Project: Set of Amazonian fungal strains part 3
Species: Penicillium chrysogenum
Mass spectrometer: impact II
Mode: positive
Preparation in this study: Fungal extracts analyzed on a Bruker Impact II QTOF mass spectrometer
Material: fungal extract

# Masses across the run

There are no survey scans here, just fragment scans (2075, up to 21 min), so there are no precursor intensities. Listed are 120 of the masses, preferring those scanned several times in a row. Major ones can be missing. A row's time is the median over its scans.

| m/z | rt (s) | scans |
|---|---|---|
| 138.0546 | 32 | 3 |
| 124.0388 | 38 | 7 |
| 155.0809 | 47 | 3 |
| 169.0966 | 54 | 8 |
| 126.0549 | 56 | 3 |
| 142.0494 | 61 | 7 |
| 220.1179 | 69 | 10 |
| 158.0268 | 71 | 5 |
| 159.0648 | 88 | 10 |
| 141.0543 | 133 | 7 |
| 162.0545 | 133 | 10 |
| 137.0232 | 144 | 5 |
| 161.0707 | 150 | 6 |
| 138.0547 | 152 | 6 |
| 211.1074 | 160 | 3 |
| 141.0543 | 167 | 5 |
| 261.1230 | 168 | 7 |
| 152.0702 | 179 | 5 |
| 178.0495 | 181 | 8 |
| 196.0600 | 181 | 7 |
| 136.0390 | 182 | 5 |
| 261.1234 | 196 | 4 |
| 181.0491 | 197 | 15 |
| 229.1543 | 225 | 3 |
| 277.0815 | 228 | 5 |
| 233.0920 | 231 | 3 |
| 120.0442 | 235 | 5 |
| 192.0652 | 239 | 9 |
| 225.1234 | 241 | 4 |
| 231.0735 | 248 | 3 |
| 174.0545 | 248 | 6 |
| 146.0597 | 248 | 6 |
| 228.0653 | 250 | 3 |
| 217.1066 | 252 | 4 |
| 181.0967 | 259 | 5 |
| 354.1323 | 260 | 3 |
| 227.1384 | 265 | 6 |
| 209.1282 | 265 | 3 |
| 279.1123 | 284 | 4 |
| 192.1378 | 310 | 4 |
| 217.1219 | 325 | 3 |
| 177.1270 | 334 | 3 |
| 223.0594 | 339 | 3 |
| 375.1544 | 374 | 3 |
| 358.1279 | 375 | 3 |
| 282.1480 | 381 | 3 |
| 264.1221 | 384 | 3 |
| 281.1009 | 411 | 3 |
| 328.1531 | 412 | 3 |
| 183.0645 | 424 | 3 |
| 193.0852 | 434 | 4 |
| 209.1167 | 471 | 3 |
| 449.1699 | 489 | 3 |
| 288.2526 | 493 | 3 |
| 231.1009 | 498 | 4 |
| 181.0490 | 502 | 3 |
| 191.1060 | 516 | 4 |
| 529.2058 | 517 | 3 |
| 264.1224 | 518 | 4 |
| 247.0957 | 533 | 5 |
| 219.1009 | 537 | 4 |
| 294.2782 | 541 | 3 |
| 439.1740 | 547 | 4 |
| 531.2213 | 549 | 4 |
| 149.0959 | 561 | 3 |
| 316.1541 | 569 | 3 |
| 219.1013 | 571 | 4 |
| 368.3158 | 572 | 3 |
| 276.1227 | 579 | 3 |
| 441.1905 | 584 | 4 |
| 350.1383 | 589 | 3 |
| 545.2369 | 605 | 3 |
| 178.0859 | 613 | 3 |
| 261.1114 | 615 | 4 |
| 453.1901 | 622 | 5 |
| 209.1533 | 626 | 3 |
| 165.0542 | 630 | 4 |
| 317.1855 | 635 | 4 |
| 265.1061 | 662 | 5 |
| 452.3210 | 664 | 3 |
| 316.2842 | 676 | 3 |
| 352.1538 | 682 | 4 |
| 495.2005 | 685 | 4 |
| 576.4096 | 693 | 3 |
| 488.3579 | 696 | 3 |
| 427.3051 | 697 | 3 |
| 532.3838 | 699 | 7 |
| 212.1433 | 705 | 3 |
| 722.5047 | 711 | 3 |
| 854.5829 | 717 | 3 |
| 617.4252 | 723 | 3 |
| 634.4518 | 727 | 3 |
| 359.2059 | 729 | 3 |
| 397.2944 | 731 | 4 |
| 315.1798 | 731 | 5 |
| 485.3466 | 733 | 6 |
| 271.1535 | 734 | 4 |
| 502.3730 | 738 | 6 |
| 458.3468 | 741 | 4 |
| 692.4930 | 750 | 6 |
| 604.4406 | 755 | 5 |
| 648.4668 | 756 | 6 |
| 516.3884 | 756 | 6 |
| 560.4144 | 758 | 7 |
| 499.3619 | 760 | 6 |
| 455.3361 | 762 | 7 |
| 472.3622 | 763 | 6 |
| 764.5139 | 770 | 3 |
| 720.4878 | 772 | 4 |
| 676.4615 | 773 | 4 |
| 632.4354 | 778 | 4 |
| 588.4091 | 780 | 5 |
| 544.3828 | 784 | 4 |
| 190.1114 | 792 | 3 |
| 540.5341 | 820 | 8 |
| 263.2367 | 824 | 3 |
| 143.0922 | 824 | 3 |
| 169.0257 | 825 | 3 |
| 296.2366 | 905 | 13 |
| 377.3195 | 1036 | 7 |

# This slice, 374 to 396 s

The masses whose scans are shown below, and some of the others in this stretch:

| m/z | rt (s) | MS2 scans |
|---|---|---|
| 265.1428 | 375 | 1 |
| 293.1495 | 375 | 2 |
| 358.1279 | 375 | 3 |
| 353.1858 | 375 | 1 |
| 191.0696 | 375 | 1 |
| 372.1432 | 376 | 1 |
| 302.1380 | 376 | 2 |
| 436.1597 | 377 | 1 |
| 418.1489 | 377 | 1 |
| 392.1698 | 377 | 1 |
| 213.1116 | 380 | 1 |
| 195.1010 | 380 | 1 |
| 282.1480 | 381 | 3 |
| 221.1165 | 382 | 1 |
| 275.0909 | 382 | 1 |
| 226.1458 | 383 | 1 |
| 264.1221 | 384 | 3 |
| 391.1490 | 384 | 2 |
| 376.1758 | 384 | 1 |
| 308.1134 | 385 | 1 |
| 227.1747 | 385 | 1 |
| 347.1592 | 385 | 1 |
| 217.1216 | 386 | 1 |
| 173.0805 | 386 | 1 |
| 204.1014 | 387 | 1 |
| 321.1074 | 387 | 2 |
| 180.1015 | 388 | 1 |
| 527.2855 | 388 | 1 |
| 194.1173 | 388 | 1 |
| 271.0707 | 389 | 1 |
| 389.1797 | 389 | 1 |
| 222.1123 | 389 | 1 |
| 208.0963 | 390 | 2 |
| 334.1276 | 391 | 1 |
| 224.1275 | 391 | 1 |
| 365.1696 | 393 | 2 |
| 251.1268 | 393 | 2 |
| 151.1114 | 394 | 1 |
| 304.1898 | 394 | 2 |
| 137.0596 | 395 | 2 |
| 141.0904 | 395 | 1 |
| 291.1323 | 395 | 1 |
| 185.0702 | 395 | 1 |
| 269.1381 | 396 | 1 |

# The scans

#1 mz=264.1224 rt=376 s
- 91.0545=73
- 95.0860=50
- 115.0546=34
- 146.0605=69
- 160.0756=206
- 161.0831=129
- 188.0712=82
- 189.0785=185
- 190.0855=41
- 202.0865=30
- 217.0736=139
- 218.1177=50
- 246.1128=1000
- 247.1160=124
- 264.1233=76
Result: Likely formula C14H17NO4 ([M+H]+, ion C14H18NO4+). Estimated probability 0.99.
Peak assignments: 91.0545 = C7H7+ | 95.0860 = C7H11+ | 146.0605 = C9H8NO+ | 160.0756 = C10H10NO+ | 161.0831 = C10H11NO+• | 188.0712 = C11H10NO2+ loss of C3H8O2 | 189.0785 = C11H11NO2+• | 190.0855 = C11H12NO2+ loss of C3H6O2 | 217.0736 = C12H11NO3+• | 218.1177 = C13H16NO2+ loss of CH2O2 | 246.1128 = C14H16NO3+ loss of H2O | 264.1233 = precursor

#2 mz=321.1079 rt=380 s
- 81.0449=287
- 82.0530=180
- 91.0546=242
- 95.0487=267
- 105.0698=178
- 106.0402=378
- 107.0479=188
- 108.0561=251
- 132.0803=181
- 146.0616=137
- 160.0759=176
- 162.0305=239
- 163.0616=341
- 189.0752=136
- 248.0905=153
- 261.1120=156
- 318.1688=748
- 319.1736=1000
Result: Best ion formula, uncertain: C15H17N2O6+. Possibly formed in the source.

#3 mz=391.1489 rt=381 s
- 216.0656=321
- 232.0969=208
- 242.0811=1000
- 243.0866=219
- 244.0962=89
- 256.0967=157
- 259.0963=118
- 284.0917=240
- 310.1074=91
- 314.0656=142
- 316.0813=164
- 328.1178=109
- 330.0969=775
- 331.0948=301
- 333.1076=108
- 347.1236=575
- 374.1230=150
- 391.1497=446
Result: Likely formula C19H22N2O7 ([M+H]+, ion C19H23N2O7+). Estimated probability 0.82.
Peak assignments: 216.0656 = C12H10NO3+ | 232.0969 = C13H14NO3+ | 242.0811 = C14H12NO3+ | 244.0962 = C14H14NO3+ | 256.0967 = C15H14NO3+ | 259.0963 = C15H15O4+ | 284.0917 = C16H14NO4+ | 310.1074 = C18H16NO4+ | 314.0656 = C16H12NO6+ | 316.0813 = C16H14NO6+ loss of C3H9NO | 328.1178 = C18H18NO5+ loss of CH5NO2 | 330.0969 = C17H16NO6+ loss of C2H7NO | 333.1076 = C16H17N2O6+ loss of C3H6O | 347.1236 = C17H19N2O6+ loss of C2H4O | 374.1230 = C19H20NO7+ loss of NH3 | 391.1497 = precursor

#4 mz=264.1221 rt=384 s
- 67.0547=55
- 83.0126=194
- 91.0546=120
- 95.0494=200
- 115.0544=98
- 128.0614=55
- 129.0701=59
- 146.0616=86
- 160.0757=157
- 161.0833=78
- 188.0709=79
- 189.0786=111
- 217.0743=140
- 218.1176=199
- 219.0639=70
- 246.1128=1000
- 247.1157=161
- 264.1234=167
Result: Likely formula C14H17NO4 ([M+H]+, ion C14H18NO4+). Estimated probability 0.95.
Peak assignments: 67.0547 = C5H7+ | 83.0126 = C4H3O2+ | 91.0546 = C7H7+ | 95.0494 = C6H7O+ | 115.0544 = C9H7+ | 129.0701 = C10H9+ | 160.0757 = C10H10NO+ | 188.0709 = C11H10NO2+ loss of C3H8O2 | 189.0786 = C11H11NO2+• | 217.0743 = C12H11NO3+• | 218.1176 = C13H16NO2+ loss of CH2O2 | 246.1128 = C14H16NO3+ loss of H2O | 264.1234 = precursor

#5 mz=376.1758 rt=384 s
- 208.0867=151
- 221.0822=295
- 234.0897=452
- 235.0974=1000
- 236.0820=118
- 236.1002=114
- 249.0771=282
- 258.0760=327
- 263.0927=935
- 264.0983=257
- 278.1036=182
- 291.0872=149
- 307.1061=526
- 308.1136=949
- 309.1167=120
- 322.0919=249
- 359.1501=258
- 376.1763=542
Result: Best ion formula, uncertain: C21H22N5O2+. Estimated probability 0.58.
Structure candidates for C21H21N5O2 [M+H]+, most likely first: CC=CC(C)Nc1nc2c(-c3cc4c([nH]3)CCNC4=O)cccc2nc1C=O 18% | COc1ncc(C#N)c2c1c(Nc1cccc(C(N)=O)c1)cn2C1CCCC1 7% | penispirolloid A, CC(C)=CCC1C(=O)N2c3ccccc3C1C21NC(=O)C(=Cc2cnc[nH]2)N1 6% | something else 69%
Peak assignments: 208.0867 = C13H10N3+ | 221.0822 = C13H9N4+ | 234.0897 = C14H10N4+• | 235.0974 = C14H11N4+ | 236.0820 = C14H10N3O+ | 249.0771 = C14H9N4O+ | 258.0760 = C15H8N5+ | 263.0927 = C15H11N4O+ | 278.1036 = C15H12N5O+ loss of C6H10O | 291.0872 = C16H11N4O2+ loss of C5H11N | 307.1061 = C16H13N5O2+• | 308.1136 = C16H14N5O2+ loss of C5H8 | 359.1501 = C21H19N4O2+ loss of NH3 | 376.1763 = precursor

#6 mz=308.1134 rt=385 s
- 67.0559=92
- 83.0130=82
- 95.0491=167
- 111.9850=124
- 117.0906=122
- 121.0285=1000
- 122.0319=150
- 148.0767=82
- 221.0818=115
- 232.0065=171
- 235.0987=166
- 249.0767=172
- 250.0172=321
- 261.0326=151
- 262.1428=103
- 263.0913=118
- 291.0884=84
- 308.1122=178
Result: Best ion formula, uncertain: C16H14N5O2+. Estimated probability 0.53.
Peak assignments: 83.0130 = C4H3O2+ | 95.0491 = C6H7O+ | 121.0285 = C7H5O2+ | 148.0767 = C9H10NO+ | 221.0818 = C13H9N4+ loss of C3H5NO2 | 235.0987 = C14H11N4+ loss of C2H3NO2 | 249.0767 = C14H9N4O+ loss of C2H5NO | 291.0884 = C16H11N4O2+ loss of NH3 | 308.1122 = precursor

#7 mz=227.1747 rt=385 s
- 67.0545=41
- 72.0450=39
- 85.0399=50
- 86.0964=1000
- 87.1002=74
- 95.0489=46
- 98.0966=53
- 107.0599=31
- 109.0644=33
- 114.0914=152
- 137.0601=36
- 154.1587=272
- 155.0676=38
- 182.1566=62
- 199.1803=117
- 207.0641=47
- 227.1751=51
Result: Likely formula C12H22N2O2 ([M+H]+, ion C12H23N2O2+). Estimated probability 0.95.
Structure candidates for C12H22N2O2 [M+H]+, most likely first: Cyclo(L-leucyl-leucyl), CC(C)CC1NC(=O)C(CC(C)C)NC1=O 51% | Cyclo-(Leu-Ile), CCC(C)C1N=C(O)C(CC(C)C)N=C1O 4% | something else 45%
Peak assignments: 67.0545 = C5H7+ | 85.0399 = C3H5N2O+ | 86.0964 = C5H12N+ | 95.0489 = C6H7O+ | 98.0966 = C6H12N+ | 114.0914 = C6H12NO+ | 154.1587 = C10H20N+ loss of C2H3NO2 | 199.1803 = C11H23N2O+ loss of CO | 227.1751 = precursor

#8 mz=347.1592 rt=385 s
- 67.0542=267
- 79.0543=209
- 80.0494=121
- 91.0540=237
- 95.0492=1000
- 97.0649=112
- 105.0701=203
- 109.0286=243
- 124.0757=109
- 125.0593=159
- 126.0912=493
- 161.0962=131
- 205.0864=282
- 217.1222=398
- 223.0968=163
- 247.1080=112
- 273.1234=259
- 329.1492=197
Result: Best ion formula, uncertain: C18H23N2O5+. Estimated probability 0.63.
Peak assignments: 67.0542 = C5H7+ | 79.0543 = C6H7+ | 80.0494 = C5H6N+ | 91.0540 = C7H7+ | 95.0492 = C6H7O+ | 97.0649 = C6H9O+ | 105.0701 = C8H9+ | 109.0286 = C6H5O2+ | 124.0757 = C7H10NO+ | 125.0593 = C7H9O2+ | 126.0912 = C7H12NO+ | 161.0962 = C11H13O+ | 205.0864 = C12H13O3+ | 217.1222 = C14H17O2+ | 223.0968 = C12H15O4+ | 247.1080 = C13H15N2O3+ | 273.1234 = C15H17N2O3+ loss of C3H6O2 | 329.1492 = C18H21N2O4+ loss of H2O

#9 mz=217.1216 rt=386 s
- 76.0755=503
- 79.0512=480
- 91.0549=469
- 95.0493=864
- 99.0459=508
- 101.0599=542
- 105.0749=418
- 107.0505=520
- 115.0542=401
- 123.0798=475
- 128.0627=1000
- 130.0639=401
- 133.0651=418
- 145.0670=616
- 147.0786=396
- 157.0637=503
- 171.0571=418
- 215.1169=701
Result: Ion formula C14H17O2+; adduct and structure open.

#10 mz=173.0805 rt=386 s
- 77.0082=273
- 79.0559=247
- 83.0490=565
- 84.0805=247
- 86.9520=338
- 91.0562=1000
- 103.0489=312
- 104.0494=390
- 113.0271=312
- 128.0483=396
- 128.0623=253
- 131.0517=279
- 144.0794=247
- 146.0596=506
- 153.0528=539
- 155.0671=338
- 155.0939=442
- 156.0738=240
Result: Small ions: 104.0494 C7H6N+. No formula scored well. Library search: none.

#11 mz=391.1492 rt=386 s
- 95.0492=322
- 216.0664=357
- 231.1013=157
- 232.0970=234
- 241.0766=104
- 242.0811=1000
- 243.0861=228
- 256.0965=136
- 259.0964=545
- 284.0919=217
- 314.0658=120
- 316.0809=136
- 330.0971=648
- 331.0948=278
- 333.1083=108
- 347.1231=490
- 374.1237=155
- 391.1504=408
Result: Likely formula C19H22N2O7 ([M+H]+, ion C19H23N2O7+). Estimated probability 0.81.
Peak assignments: 95.0492 = C6H7O+ | 216.0664 = C12H10NO3+ | 231.1013 = C14H15O3+ | 232.0970 = C13H14NO3+ | 241.0766 = C17H9N2+ | 242.0811 = C14H12NO3+ | 256.0965 = C15H14NO3+ | 259.0964 = C15H15O4+ | 284.0919 = C16H14NO4+ | 314.0658 = C16H12NO6+ | 316.0809 = C16H14NO6+ loss of C3H9NO | 330.0971 = C17H16NO6+ loss of C2H7NO | 333.1083 = C16H17N2O6+ loss of C3H6O | 347.1231 = C17H19N2O6+ loss of C2H4O | 374.1237 = C19H20NO7+ loss of NH3 | 391.1504 = precursor

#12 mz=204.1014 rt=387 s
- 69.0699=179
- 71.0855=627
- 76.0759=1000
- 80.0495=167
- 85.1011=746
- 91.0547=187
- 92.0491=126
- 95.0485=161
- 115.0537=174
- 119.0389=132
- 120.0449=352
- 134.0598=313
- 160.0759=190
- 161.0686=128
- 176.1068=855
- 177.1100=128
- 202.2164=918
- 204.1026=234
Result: Best ion formula, uncertain: C12H14NO2+.

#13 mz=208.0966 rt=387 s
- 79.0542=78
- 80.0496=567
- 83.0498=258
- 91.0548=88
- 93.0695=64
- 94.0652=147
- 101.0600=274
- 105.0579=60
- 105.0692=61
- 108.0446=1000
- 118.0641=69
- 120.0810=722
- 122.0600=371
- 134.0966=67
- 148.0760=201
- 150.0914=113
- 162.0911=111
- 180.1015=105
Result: Ion formula C11H14NO3+; adduct and structure open. Estimated probability 0.99.
Structure candidates, most likely first: 5-[2-formyl-5-(hydroxymethyl)pyrrol-1-yl]pentanoic acid, O=Cc1ccc(CO)n1CCCCC(=O)O as [M+H-H2O]+ (in silico) 6% | CC(C)C1C(=O)OCc2ccc(C=O)n21 as [M+H]+ 6% | CC(CC(=O)O)Cn1c(C=O)ccc1CO as [M+H-H2O]+ (in silico) 3% | something else 85%
Peak assignments: 79.0542 = C6H7+ | 80.0496 = C5H6N+ | 83.0498 = C5H7O+ | 91.0548 = C7H7+ | 93.0695 = C7H9+ | 94.0652 = C6H8N+ | 101.0600 = C5H9O2+ | 105.0692 = C8H9+ | 108.0446 = C6H6NO+ | 120.0810 = C8H10N+ loss of C3H4O3 | 122.0600 = C7H8NO+ loss of C4H6O2 | 134.0966 = C9H12N+ loss of C2H2O3 | 148.0760 = C9H10NO+ loss of C2H4O2 | 150.0914 = C9H12NO+ loss of C2H2O2 | 162.0911 = C10H12NO+ loss of CH2O2 | 180.1015 = C10H14NO2+ loss of CO

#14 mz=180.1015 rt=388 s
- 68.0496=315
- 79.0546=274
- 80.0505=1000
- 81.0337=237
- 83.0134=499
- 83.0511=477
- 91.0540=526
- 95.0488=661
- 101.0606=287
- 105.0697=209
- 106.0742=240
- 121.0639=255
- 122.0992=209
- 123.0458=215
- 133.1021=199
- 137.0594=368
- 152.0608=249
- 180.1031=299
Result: Likely formula C10H13NO2 ([M+H]+, ion C10H14NO2+). Estimated probability 0.73.
Structure candidates, most likely first: Desglymidodrine, COc1ccc(OC)c(C(O)CN)c1 as [M+H-H2O]+ 7% | N-Methylnorsalsolinol, CN1CCc2cc(O)c(O)cc2C1 as [M+H]+ 5% | something else 88%
Peak assignments: 68.0496 = C4H6N+ | 79.0546 = C6H7+ | 80.0505 = C5H6N+ | 81.0337 = C5H5O+ loss of C5H9NO | 83.0134 = C4H3O2+ loss of C6H11N | 91.0540 = C7H7+ loss of C3H7NO2 | 95.0488 = C6H7O+ loss of C4H7NO | 101.0606 = C5H9O2+ loss of C5H5N | 105.0697 = C8H9+ loss of C2H5NO2 | 137.0594 = C8H9O2+ loss of C2H5N | 180.1031 = precursor

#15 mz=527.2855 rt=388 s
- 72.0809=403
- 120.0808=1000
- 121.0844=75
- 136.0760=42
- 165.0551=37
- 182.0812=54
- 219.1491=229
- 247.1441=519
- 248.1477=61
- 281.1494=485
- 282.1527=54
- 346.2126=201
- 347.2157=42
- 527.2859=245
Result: Tentatively Bilaid B, CC(C)C(NC(=O)C(N)Cc1ccccc1)C(=O)NC(C(=O)NC(Cc1ccc(O)cc1)C(=O)O)C(C)C or a related isomer (C28H38N4O6, [M+H]+). Estimated probability 0.64. Class: Carboxylic acids and derivatives.
Peak assignments: 72.0809 = C4H10N+ | 120.0808 = C8H10N+ | 136.0760 = C8H10NO+ | 182.0812 = C9H12NO3+ | 219.1491 = C13H19N2O+ | 247.1441 = C14H19N2O2+ | 281.1494 = C14H21N2O4+ | 346.2126 = C19H28N3O3+ | 527.2859 = precursor

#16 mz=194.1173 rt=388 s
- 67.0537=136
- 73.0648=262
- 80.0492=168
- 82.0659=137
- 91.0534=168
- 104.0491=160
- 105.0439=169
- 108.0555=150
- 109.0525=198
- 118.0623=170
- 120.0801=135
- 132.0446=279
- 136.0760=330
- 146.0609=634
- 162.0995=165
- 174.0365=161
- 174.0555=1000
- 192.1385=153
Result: Best ion formula, uncertain: C11H16NO2+. Estimated probability 0.89.
Peak assignments: 67.0537 = C5H7+ | 73.0648 = C4H9O+ | 80.0492 = C5H6N+ | 82.0659 = C5H8N+ | 91.0534 = C7H7+ | 104.0491 = C7H6N+ loss of C4H10O2 | 109.0525 = C6H7NO+• | 120.0801 = C8H10N+ loss of C3H6O2 | 132.0446 = C8H6NO+ | 136.0760 = C8H10NO+ loss of C3H6O | 146.0609 = C9H8NO+

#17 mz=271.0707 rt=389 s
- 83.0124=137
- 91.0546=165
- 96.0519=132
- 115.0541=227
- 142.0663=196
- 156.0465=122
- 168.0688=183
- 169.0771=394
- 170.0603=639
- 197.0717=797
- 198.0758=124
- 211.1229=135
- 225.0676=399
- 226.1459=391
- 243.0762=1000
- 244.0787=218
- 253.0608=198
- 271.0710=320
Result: Ion formula C14H11N2O4+; adduct and structure open. Estimated probability 0.95.
Peak assignments: 83.0124 = C4H3O2+ | 91.0546 = C7H7+ | 115.0541 = C9H7+ | 168.0688 = C11H8N2+• | 169.0771 = C11H9N2+ | 170.0603 = C11H8NO+ | 197.0717 = C12H9N2O+ loss of C2H2O3 | 243.0762 = C13H11N2O3+ loss of CO | 253.0608 = C14H9N2O3+ loss of H2O | 271.0710 = precursor

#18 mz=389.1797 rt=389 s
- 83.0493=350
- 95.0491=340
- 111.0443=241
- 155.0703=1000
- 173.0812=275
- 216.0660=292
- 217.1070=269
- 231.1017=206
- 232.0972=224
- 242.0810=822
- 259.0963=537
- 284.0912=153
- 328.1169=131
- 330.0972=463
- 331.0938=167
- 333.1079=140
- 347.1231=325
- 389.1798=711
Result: Best ion formula, uncertain: C18H29O9+. This spectrum alone may not be enough to confirm it.

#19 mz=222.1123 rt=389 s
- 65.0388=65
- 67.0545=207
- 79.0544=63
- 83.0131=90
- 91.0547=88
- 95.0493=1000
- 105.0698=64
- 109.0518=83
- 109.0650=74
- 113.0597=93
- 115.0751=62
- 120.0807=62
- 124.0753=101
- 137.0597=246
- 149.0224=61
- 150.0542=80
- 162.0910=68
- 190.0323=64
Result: Likely formula C12H15NO3 ([M+H]+, ion C12H16NO3+). Estimated probability 0.73.
Peak assignments: 65.0388 = C5H5+ | 67.0545 = C5H7+ | 79.0544 = C6H7+ | 83.0131 = C4H3O2+ | 91.0547 = C7H7+ | 95.0493 = C6H7O+ | 105.0698 = C8H9+ | 109.0650 = C7H9O+ | 113.0597 = C6H9O2+ | 115.0751 = C6H11O2+ | 120.0807 = C8H10N+ | 124.0753 = C7H10NO+ loss of C5H6O2 | 137.0597 = C8H9O2+ loss of C4H7NO | 150.0542 = C8H8NO2+ loss of C4H8O | 162.0910 = C10H12NO+ loss of C2H4O2

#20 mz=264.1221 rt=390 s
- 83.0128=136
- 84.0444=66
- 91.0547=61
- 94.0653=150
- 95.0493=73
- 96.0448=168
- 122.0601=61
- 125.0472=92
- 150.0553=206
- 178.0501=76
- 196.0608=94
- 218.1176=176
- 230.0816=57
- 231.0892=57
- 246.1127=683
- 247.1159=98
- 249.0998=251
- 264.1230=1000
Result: Likely formula C14H17NO4 ([M+H]+, ion C14H18NO4+). Estimated probability 0.92.
Peak assignments: 83.0128 = C4H3O2+ | 84.0444 = C4H6NO+ | 91.0547 = C7H7+ | 94.0653 = C6H8N+ | 95.0493 = C6H7O+ | 96.0448 = C5H6NO+ | 122.0601 = C7H8NO+ | 125.0472 = C6H7NO2+• | 150.0553 = C8H8NO2+ | 178.0501 = C9H8NO3+ loss of C5H10O | 196.0608 = C9H10NO4+ loss of C5H8 | 218.1176 = C13H16NO2+ loss of CH2O2 | 230.0816 = C13H12NO3+ | 246.1127 = C14H16NO3+ loss of H2O | 249.0998 = C13H15NO4+• | 264.1230 = precursor

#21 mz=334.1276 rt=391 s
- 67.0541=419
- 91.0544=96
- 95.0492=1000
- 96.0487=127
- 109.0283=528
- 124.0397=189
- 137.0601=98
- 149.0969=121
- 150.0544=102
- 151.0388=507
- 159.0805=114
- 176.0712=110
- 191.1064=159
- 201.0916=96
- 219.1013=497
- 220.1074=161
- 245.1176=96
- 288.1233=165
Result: Likely formula C17H19NO6 ([M+H]+, ion C17H20NO6+). Estimated probability 0.92.
Structure candidates for C17H19NO6 [M+H]+, most likely first: CC=CC=CC(O)=C1C(=O)C2(C)C(=O)C(C)(O)C1C1OC(=O)NC12 (in silico) 13% | something else 87%
Peak assignments: 67.0541 = C5H7+ | 91.0544 = C7H7+ | 95.0492 = C6H7O+ | 109.0283 = C6H5O2+ | 124.0397 = C6H6NO2+ | 137.0601 = C8H9O2+ | 149.0969 = C10H13O+ | 150.0544 = C8H8NO2+ | 151.0388 = C8H7O3+ | 159.0805 = C11H11O+ | 176.0712 = C10H10NO2+ | 191.1064 = C12H15O2+ | 201.0916 = C13H13O2+ | 219.1013 = C13H15O3+ | 245.1176 = C15H17O3+ loss of C2H3NO3 | 288.1233 = C16H18NO4+ loss of CH2O2

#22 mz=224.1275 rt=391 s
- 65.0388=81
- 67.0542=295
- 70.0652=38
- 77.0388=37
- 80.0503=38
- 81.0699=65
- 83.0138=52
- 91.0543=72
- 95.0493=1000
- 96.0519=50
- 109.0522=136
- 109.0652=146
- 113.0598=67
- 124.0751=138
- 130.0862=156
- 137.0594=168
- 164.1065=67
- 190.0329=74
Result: Best ion formula, uncertain: C12H18NO3+. Estimated probability 0.88.
Peak assignments: 65.0388 = C5H5+ | 67.0542 = C5H7+ | 81.0699 = C6H9+ | 83.0138 = C4H3O2+ | 91.0543 = C7H7+ | 95.0493 = C6H7O+ | 109.0522 = C6H7NO+• | 109.0652 = C7H9O+ | 113.0598 = C6H9O2+ | 124.0751 = C7H10NO+ | 130.0862 = C6H12NO2+ loss of C6H6O | 137.0594 = C8H9O2+ loss of C4H9NO | 164.1065 = C10H14NO+ loss of C2H4O2

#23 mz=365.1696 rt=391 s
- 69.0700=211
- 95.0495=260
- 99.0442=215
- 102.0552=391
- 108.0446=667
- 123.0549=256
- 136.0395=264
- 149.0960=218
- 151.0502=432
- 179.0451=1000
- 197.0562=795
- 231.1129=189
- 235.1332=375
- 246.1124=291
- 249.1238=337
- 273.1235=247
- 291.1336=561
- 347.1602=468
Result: Likely formula C18H24N2O6 ([M+H]+, ion C18H25N2O6+). Estimated probability 0.92.
Peak assignments: 69.0700 = C5H9+ | 95.0495 = C6H7O+ | 99.0442 = C5H7O2+ | 102.0552 = C4H8NO2+ | 108.0446 = C6H6NO+ | 123.0549 = C6H7N2O+ | 136.0395 = C7H6NO2+ | 149.0960 = C10H13O+ | 151.0502 = C7H7N2O2+ | 179.0451 = C8H7N2O3+ | 197.0562 = C8H9N2O4+ | 231.1129 = C13H15N2O2+ | 235.1332 = C14H19O3+ | 246.1124 = C14H16NO3+ | 249.1238 = C13H17N2O3+ | 273.1235 = C15H17N2O3+ loss of C3H8O3 | 291.1336 = C15H19N2O4+ loss of C3H6O2 | 347.1602 = C18H23N2O5+ loss of H2O

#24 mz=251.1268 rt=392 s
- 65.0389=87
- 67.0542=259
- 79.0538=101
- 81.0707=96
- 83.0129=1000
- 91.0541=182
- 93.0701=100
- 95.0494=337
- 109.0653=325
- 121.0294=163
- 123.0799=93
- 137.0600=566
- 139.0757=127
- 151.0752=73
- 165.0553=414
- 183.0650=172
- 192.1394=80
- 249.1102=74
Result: Ion formula C14H19O4+; adduct and structure open. Estimated probability 1.00.
Peak assignments: 65.0389 = C5H5+ | 67.0542 = C5H7+ | 79.0538 = C6H7+ | 81.0707 = C6H9+ | 83.0129 = C4H3O2+ | 91.0541 = C7H7+ | 93.0701 = C7H9+ | 95.0494 = C6H7O+ | 109.0653 = C7H9O+ | 121.0294 = C7H5O2+ | 123.0799 = C8H11O+ | 137.0600 = C8H9O2+ | 139.0757 = C8H11O2+ | 151.0752 = C9H11O2+ | 165.0553 = C9H9O3+ loss of C5H10O | 183.0650 = C9H11O4+ loss of C5H8

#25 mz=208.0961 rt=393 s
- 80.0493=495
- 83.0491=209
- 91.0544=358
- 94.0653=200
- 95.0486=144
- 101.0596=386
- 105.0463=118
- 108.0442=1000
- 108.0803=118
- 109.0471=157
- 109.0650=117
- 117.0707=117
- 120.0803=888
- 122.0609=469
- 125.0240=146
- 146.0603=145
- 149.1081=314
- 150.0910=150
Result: Ion formula C11H14NO3+; adduct and structure open. Estimated probability 0.99.
Peak assignments: 80.0493 = C5H6N+ | 83.0491 = C5H7O+ | 91.0544 = C7H7+ | 94.0653 = C6H8N+ | 95.0486 = C6H7O+ | 101.0596 = C5H9O2+ | 108.0442 = C6H6NO+ | 108.0803 = C7H10N+ | 109.0650 = C7H9O+ loss of C4H5NO2 | 117.0707 = C9H9+ loss of C2H5NO3 | 120.0803 = C8H10N+ loss of C3H4O3 | 122.0609 = C7H8NO+ loss of C4H6O2 | 125.0240 = C6H5O3+ loss of C5H9N | 146.0603 = C9H8NO+ loss of C2H6O2 | 150.0910 = C9H12NO+ loss of C2H2O2

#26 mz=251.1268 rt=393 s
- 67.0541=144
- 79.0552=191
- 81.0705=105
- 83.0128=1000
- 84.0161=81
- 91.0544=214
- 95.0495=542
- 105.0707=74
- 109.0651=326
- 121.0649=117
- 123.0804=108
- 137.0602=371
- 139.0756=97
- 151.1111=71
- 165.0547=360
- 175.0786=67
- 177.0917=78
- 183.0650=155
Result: Likely formula C14H18O4 ([M+H]+, ion C14H19O4+). Estimated probability 0.90.
Peak assignments: 67.0541 = C5H7+ | 79.0552 = C6H7+ | 81.0705 = C6H9+ | 83.0128 = C4H3O2+ | 91.0544 = C7H7+ | 95.0495 = C6H7O+ | 105.0707 = C8H9+ | 109.0651 = C7H9O+ | 121.0649 = C8H9O+ | 123.0804 = C8H11O+ | 137.0602 = C8H9O2+ | 139.0756 = C8H11O2+ | 151.1111 = C10H15O+ | 165.0547 = C9H9O3+ loss of C5H10O | 177.0917 = C11H13O2+ loss of C3H6O2 | 183.0650 = C9H11O4+ loss of C5H8

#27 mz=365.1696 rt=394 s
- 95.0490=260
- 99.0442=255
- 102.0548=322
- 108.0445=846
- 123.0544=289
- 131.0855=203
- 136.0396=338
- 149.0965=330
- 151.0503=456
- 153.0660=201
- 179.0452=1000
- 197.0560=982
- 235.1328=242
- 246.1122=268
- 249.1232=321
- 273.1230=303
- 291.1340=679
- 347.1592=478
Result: Likely formula C18H24N2O6 ([M+H]+, ion C18H25N2O6+). Estimated probability 0.92.
Peak assignments: 95.0490 = C6H7O+ | 99.0442 = C5H7O2+ | 102.0548 = C4H8NO2+ | 108.0445 = C6H6NO+ | 123.0544 = C6H7N2O+ | 131.0855 = C10H11+ | 136.0396 = C7H6NO2+ | 149.0965 = C10H13O+ | 151.0503 = C7H7N2O2+ | 153.0660 = C7H9N2O2+ | 179.0452 = C8H7N2O3+ | 197.0560 = C8H9N2O4+ | 235.1328 = C14H19O3+ | 246.1122 = C14H16NO3+ | 249.1232 = C13H17N2O3+ | 273.1230 = C15H17N2O3+ loss of C3H8O3 | 291.1340 = C15H19N2O4+ loss of C3H6O2 | 347.1592 = C18H23N2O5+ loss of H2O

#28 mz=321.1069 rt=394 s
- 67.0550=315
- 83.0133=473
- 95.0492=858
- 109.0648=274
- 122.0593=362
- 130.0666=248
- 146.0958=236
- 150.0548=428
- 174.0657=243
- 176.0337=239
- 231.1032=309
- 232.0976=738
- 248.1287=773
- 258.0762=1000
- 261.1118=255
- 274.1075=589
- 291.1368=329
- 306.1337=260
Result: Small ions: 146.0958 C10H12N+, 83.0133 C4H3O2+, 67.0550 C5H7+. No formula scored well. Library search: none.

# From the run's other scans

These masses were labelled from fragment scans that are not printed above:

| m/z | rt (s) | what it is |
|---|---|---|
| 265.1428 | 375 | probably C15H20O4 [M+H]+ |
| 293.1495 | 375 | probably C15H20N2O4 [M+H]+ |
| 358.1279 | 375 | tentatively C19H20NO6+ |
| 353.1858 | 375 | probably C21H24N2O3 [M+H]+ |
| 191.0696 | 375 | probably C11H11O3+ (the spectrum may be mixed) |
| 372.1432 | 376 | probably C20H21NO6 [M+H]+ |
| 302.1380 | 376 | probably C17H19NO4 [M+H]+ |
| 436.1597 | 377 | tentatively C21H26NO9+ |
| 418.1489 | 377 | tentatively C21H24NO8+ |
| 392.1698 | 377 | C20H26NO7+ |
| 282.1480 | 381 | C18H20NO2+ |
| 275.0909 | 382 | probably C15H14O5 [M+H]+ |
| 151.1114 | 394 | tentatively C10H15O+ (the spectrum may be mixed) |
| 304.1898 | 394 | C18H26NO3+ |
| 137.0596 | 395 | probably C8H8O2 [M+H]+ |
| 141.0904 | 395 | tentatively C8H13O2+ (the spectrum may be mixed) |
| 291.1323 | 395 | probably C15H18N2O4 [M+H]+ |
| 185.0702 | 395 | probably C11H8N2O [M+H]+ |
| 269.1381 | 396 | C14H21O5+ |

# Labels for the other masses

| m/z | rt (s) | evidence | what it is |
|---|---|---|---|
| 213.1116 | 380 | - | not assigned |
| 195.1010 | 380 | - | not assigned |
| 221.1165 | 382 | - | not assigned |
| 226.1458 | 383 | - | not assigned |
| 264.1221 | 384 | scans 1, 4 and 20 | probably C14H17NO4 [M+H]+ |
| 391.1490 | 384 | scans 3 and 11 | probably C19H22N2O7 [M+H]+ |
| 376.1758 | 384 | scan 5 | tentatively C21H22N5O2+ |
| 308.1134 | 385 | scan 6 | tentatively C16H14N5O2+ |
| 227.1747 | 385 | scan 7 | probably C12H22N2O2 [M+H]+ |
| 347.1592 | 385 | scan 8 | tentatively C18H23N2O5+ |
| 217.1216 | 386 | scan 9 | probably C14H17O2+ |
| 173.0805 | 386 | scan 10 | not assigned |
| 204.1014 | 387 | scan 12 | tentatively C12H14NO2+ |
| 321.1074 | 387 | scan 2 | tentatively C15H17N2O6+ |
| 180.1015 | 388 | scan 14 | probably C10H13NO2 [M+H]+ |
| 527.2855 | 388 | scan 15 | tentatively Bilaid B or an isomer, C28H38N4O6 [M+H]+ |
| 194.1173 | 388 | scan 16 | tentatively C11H16NO2+ |
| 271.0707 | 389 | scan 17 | C14H11N2O4+ |
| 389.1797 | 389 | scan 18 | tentatively C18H29O9+ |
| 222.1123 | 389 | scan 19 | probably C12H15NO3 [M+H]+ |
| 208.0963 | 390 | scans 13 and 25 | C11H14NO3+ |
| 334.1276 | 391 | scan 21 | probably C17H19NO6 [M+H]+ |
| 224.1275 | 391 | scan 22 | tentatively C12H18NO3+ |
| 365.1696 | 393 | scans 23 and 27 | probably C18H24N2O6 [M+H]+ |
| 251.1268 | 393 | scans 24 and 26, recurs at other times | probably C14H18O4 [M+H]+ (perhaps background, or a peak's tail) |